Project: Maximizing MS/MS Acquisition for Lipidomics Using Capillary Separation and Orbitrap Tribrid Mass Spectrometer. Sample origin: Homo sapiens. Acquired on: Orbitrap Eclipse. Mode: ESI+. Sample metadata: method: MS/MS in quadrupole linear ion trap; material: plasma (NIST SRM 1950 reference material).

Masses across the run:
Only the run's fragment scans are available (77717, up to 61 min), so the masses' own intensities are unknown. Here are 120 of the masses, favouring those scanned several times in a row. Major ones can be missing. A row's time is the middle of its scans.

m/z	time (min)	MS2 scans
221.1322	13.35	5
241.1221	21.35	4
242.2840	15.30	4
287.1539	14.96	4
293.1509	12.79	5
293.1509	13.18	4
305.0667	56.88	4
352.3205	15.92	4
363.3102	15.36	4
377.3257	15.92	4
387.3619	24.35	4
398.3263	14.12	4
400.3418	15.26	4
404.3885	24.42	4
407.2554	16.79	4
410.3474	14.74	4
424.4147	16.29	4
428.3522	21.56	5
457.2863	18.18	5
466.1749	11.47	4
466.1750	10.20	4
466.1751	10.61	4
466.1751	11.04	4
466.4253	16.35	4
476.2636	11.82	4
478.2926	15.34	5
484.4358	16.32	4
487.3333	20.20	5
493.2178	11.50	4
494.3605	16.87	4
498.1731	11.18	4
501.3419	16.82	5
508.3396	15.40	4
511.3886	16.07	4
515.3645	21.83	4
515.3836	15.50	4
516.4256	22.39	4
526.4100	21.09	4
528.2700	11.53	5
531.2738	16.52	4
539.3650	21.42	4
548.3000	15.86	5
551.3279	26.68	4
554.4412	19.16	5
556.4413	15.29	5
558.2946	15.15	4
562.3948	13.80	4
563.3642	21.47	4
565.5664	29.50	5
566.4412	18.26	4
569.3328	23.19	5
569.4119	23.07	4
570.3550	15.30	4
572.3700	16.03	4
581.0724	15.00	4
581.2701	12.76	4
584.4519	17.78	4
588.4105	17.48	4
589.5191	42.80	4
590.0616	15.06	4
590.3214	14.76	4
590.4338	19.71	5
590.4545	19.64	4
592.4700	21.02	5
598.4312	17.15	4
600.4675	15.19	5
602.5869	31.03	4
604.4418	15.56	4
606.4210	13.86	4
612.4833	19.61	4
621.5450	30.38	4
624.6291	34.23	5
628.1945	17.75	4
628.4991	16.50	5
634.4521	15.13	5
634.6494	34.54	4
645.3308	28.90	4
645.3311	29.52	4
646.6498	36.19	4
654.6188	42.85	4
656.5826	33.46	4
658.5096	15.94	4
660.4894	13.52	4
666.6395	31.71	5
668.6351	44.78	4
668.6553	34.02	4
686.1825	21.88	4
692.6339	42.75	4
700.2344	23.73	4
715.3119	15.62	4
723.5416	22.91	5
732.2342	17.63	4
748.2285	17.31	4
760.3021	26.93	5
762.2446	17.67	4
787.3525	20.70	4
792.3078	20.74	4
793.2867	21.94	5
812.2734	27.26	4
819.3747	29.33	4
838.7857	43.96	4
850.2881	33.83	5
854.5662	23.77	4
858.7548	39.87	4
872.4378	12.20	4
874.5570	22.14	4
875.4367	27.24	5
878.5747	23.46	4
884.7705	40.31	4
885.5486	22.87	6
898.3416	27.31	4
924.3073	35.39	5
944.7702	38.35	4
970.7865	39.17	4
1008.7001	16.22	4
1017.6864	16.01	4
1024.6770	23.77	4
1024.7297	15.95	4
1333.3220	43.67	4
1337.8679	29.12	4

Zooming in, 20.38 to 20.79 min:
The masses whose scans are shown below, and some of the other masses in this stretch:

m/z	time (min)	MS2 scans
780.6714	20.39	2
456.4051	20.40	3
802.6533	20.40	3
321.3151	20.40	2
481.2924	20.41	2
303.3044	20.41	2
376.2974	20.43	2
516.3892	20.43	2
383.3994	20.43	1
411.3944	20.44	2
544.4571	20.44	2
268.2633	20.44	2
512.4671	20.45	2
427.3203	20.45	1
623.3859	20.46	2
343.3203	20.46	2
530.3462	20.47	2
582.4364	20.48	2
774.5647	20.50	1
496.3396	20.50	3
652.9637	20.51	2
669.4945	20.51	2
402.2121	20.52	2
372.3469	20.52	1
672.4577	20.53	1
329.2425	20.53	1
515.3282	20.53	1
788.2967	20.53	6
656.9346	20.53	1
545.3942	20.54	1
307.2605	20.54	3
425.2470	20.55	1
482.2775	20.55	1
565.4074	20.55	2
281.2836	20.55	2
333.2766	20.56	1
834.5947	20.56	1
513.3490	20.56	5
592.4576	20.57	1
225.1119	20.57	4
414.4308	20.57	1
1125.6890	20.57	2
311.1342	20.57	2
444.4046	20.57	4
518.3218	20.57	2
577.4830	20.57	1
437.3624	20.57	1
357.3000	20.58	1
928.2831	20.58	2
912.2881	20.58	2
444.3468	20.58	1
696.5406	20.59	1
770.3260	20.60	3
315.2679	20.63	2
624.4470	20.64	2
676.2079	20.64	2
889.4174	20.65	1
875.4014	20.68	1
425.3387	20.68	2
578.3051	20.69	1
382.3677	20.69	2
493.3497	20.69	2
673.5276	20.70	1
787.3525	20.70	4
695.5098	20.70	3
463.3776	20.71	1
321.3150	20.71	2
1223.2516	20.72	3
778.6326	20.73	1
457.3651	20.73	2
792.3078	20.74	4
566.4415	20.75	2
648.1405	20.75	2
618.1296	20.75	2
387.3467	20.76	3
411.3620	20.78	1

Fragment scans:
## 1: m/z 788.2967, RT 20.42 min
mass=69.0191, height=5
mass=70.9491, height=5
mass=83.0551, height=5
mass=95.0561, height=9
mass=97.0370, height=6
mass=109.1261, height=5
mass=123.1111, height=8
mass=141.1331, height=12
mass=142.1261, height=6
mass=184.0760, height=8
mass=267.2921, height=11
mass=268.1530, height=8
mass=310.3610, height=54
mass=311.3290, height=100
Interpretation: Tentative composition C35H50NO19+. Estimated probability 0.57.
Peak formulas, by exact mass:
311.3290 = C21H43O+
268.1530 = C14H22NO4+
184.0760 = C12H10NO+

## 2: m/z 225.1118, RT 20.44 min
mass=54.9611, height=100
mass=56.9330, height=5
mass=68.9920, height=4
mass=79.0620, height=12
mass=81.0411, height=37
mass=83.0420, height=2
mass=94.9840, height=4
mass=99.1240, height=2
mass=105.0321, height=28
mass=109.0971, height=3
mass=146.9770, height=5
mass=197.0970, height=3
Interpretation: Composition C12H17O4+; not identified further. A better scan would help confirm this. Some main peaks are unassigned, so the spectrum may be mixed.

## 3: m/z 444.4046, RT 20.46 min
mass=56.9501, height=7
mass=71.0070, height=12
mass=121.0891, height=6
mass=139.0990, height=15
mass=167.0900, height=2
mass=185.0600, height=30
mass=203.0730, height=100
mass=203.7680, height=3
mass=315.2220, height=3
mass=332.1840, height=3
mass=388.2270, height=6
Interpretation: Tentative composition C26H54NO4+. A better scan would help confirm this.

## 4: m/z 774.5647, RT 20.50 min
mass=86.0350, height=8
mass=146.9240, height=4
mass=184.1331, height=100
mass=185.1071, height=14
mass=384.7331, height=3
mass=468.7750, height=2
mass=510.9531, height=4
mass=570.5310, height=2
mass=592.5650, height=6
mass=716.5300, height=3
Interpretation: Probably PS 36:0, C42H82NO10P, as [M+H-H2O]+. Estimated probability 0.90.
Peak formulas, by exact mass:
592.5650 = C38H74NO3+ (C4H7O6P lost)
184.1331 = C10H18NO2+

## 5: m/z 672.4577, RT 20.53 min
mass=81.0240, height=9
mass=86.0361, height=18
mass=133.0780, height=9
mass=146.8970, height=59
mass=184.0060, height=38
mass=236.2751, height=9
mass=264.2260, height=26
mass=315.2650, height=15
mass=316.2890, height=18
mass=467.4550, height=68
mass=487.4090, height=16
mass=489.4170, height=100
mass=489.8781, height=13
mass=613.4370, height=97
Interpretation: Tentatively the lipid PE 29:0 (C34H68NO8P, [M+Na]+).

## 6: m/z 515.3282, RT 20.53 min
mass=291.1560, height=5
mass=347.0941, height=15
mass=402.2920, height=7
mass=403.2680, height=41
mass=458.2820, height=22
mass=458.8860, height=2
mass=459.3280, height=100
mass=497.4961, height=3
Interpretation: Tentative composition C31H48O4P+. A better scan would help confirm this. Some main peaks are unassigned, so the spectrum may be mixed.

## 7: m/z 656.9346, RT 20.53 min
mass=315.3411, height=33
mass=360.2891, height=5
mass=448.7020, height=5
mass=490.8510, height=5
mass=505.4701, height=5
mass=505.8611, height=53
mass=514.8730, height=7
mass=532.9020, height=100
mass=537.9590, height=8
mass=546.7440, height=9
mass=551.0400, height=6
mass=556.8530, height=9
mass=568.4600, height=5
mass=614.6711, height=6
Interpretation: Likely inorganic or metal-containing ion. Estimated probability 0.65.

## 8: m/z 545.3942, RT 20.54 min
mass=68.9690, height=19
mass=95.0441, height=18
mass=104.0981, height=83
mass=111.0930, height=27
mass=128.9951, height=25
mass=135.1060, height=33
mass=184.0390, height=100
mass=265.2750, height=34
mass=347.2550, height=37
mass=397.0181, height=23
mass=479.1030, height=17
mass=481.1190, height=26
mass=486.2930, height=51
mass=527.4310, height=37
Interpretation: No confident match or formula.

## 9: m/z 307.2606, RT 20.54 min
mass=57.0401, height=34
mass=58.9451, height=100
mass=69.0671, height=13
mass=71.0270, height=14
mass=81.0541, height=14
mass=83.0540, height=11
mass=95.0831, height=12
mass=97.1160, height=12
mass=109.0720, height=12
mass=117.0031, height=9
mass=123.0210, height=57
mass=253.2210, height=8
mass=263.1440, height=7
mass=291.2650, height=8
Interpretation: Tentative composition C18H36NaO2+. Another ion of the same compound would help confirm this. Some main peaks are unassigned, so the spectrum may be mixed.

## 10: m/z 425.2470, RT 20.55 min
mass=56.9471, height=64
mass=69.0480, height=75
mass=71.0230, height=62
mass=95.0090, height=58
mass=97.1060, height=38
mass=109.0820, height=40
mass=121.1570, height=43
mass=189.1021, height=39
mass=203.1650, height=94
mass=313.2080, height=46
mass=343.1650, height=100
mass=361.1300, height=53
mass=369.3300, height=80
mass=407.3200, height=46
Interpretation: Unknown.

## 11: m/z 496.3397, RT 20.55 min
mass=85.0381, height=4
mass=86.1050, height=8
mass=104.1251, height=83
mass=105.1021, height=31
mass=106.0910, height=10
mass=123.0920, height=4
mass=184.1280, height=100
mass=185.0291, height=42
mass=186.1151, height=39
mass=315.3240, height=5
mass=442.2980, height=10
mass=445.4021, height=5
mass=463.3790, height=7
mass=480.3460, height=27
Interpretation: Tentative composition C24H51NO7P+. A better scan would help confirm this. Some main peaks are unassigned, so the spectrum may be mixed.

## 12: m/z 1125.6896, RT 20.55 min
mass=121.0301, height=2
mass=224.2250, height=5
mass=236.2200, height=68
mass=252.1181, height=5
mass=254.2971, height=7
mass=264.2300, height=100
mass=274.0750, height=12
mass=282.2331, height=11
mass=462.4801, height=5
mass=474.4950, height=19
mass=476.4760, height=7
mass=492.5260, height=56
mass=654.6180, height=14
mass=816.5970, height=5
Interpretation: Composition C55H101N2O21+; not identified further. A better scan would help confirm this.

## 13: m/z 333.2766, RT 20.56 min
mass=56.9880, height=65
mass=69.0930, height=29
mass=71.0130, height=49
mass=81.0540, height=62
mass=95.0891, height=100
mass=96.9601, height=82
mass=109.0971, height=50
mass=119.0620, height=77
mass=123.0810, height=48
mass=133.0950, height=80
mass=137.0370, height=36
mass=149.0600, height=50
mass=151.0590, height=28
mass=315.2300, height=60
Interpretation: Tentative composition C20H38NaO2+. Another ion of the same compound would help confirm this. Some main peaks are unassigned, so the spectrum may be mixed.

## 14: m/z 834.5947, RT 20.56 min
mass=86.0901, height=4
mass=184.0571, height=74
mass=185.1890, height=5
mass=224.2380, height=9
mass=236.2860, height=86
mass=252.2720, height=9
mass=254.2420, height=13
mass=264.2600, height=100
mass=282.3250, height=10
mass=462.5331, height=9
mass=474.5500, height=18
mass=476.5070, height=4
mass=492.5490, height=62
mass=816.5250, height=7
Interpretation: Tentative composition C44H84NO13+. A better scan would help confirm this. Some main peaks are unassigned, so the spectrum may be mixed.

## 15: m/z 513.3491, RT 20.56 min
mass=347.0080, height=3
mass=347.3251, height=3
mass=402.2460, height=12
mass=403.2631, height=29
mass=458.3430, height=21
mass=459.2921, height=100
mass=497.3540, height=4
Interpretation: Tentative composition C32H50O3P+. A better scan would help confirm this. Some main peaks are unassigned, so the spectrum may be mixed.

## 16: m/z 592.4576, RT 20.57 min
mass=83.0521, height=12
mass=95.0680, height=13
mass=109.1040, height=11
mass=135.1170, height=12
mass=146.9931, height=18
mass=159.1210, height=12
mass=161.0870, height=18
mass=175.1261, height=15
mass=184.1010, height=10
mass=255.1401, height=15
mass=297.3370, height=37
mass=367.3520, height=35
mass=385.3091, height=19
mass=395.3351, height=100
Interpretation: Tentative composition C35H62NO6+.

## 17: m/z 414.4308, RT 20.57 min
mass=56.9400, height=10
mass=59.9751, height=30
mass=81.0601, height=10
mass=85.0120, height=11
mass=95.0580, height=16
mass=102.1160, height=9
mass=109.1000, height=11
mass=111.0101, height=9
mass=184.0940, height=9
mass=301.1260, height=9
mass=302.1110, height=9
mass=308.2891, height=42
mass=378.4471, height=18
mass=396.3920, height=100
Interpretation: Tentative composition C26H56NO2+. Some main peaks are unassigned, so the spectrum may be mixed.

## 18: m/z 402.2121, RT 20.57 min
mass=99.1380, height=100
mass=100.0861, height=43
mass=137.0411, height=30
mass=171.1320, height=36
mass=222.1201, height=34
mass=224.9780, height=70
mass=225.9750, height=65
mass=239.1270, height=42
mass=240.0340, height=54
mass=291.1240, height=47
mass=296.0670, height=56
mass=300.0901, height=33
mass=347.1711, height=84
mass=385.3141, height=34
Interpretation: Likely siloxane background ion. A better scan would help confirm this. Estimated probability 0.93.

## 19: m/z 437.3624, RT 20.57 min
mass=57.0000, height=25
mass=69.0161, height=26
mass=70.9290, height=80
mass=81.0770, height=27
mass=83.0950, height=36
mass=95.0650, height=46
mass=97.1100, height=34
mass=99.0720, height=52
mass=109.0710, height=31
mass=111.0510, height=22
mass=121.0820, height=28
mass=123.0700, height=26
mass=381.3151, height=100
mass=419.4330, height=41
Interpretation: Tentative composition C27H49O4+.

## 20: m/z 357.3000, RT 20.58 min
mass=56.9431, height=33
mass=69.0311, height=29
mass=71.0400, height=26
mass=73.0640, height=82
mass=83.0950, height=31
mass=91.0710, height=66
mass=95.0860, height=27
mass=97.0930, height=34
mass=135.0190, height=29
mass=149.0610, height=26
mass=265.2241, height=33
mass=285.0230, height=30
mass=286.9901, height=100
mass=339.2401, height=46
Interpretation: Tentative composition C21H41O4+. Some main peaks are unassigned, so the spectrum may be mixed.

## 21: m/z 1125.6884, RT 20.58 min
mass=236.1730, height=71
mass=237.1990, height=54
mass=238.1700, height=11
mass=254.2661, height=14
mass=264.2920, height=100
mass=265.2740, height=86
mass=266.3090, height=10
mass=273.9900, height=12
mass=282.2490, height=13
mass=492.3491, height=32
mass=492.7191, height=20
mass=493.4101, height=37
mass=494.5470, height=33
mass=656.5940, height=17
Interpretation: Composition C55H101N2O21+; not identified further. A better scan would help confirm this.

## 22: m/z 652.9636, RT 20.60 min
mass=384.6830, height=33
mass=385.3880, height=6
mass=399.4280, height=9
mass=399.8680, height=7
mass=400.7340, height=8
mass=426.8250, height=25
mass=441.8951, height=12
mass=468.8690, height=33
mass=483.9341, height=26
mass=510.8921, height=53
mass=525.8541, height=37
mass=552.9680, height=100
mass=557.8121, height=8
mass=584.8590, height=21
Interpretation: Likely inorganic or metal-containing ion. Estimated probability 0.65.

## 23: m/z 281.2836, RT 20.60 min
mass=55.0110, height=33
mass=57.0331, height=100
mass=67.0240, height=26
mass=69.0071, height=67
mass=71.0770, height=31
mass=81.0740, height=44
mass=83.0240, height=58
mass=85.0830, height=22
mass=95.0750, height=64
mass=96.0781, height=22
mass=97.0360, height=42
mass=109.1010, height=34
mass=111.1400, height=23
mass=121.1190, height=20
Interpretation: Tentative composition C19H37O+. Some main peaks are unassigned, so the spectrum may be mixed.

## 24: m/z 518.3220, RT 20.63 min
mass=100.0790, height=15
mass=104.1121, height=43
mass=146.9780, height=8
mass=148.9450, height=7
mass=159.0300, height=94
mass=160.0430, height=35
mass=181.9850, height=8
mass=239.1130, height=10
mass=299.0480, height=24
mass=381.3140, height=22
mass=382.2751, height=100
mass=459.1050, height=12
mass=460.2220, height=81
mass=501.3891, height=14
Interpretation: Tentative composition C24H50NNaO7P+. A better scan would help confirm this.

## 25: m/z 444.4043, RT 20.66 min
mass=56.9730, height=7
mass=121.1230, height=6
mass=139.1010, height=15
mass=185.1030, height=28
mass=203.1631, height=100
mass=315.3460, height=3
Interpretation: Likely formula C26H50O4 ([M+NH4]+, ion C26H54NO4+). Estimated probability 0.87. Likely class: Fatty Acyls. A better scan would help confirm this.
Possible structures for C26H50O4 [M+NH4]+ (probability):
0.20 bis (2ethylhexyl) sebacate, CCCCC(CC)COC(=O)CCCCCCCCC(=O)OCC(CC)CCCC
0.08 Dioctyl sebacate, CCCCCCCCOC(=O)CCCCCCCCC(=O)OCCCCCCCC
0.72 other
Peak formulas, by exact mass:
203.1631 = C11H23O3+

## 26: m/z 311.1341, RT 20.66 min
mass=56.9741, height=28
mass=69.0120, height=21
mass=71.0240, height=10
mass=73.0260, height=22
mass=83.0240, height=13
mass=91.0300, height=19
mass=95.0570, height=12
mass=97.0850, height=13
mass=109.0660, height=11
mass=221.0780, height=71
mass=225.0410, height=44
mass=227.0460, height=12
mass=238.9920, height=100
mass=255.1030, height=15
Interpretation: Likely siloxane background ion. A better scan would help confirm this. Estimated probability 0.93.

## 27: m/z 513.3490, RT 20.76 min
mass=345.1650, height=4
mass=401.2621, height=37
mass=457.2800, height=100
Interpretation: Tentative composition C32H50O3P+. A better scan would help confirm this.

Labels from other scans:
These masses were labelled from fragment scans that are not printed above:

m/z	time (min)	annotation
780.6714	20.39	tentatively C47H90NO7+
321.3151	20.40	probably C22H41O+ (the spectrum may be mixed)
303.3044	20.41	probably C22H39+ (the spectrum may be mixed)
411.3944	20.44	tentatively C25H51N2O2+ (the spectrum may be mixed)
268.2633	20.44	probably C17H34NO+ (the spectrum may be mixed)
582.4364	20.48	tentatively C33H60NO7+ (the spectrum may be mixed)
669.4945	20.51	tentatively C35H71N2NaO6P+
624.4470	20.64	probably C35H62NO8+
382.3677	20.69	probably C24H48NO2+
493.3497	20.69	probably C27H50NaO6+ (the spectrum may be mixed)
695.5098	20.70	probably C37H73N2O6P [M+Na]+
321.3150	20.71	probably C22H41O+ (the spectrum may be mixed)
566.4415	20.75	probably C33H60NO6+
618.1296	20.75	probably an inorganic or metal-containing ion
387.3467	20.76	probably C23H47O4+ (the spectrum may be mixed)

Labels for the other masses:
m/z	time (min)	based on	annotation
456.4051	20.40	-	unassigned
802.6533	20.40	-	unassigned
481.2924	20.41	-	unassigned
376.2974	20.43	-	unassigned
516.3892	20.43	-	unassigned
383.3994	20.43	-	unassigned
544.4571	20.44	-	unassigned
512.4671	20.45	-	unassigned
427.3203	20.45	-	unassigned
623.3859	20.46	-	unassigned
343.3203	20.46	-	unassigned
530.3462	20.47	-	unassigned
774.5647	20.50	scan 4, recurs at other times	likely PS 36:0, C42H82NO10P [M+H-H2O]+ (perhaps background, or a peak's tail)
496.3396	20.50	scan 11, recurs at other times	tentatively C24H51NO7P+ (the spectrum may be mixed) (perhaps background, or a peak's tail)
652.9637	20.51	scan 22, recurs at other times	probably an inorganic or metal-containing ion (perhaps background, or a peak's tail)
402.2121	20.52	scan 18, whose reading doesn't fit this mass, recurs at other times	unassigned (perhaps background, or a peak's tail)
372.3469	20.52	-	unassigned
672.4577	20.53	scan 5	tentatively PE 29:0, C34H68NO8P [M+Na]+
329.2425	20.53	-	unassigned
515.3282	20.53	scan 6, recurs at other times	tentatively C31H48O4P+ (the spectrum may be mixed) (perhaps background, or a peak's tail)
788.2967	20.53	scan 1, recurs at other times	tentatively C35H50NO19+ (perhaps background, or a peak's tail)
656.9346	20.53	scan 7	probably an inorganic or metal-containing ion
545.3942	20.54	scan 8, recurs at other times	unassigned (perhaps background, or a peak's tail)
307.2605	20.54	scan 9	tentatively C18H36NaO2+ (the spectrum may be mixed)
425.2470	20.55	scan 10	unassigned
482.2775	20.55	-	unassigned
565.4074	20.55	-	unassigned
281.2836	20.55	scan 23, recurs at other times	tentatively C19H37O+ (the spectrum may be mixed) (perhaps background, or a peak's tail)
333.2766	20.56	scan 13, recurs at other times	tentatively C20H38NaO2+ (the spectrum may be mixed) (perhaps background, or a peak's tail)
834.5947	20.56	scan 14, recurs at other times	tentatively C44H84NO13+ (the spectrum may be mixed) (perhaps background, or a peak's tail)
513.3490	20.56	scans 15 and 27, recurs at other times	tentatively C32H50O3P+ (the spectrum may be mixed) (perhaps background, or a peak's tail)
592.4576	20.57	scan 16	tentatively C35H62NO6+
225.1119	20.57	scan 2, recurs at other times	probably C12H17O4+ (the spectrum may be mixed) (perhaps background, or a peak's tail)
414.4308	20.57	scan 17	tentatively C26H56NO2+ (the spectrum may be mixed)
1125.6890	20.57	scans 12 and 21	probably C55H101N2O21+
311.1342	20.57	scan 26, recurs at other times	probably a siloxane background ion (perhaps background, or a peak's tail)
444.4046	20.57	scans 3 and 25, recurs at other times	probably C26H50O4 [M+NH4]+ (perhaps background, or a peak's tail)
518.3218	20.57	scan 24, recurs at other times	tentatively C24H50NNaO7P+ (perhaps background, or a peak's tail)
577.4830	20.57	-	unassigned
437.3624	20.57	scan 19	tentatively C27H49O4+
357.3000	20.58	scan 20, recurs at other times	tentatively C21H41O4+ (the spectrum may be mixed) (perhaps background, or a peak's tail)
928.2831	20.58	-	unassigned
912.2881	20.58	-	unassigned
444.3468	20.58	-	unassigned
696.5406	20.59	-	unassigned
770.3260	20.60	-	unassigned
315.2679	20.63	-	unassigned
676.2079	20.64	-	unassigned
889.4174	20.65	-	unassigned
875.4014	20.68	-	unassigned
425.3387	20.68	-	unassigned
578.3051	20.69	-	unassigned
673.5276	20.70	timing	probably [M+H]+ of the molecule that gives 695.5098 (C37H73N2O6P)
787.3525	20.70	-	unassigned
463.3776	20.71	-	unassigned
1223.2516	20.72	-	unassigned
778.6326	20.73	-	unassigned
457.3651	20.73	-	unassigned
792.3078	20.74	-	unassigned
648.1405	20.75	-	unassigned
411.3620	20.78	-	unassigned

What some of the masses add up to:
- At 20.70 min, 2 masses probably come from one molecule, C37H73N2O6P: 695.5098 [M+Na]+ and 673.5276 [M+H]+.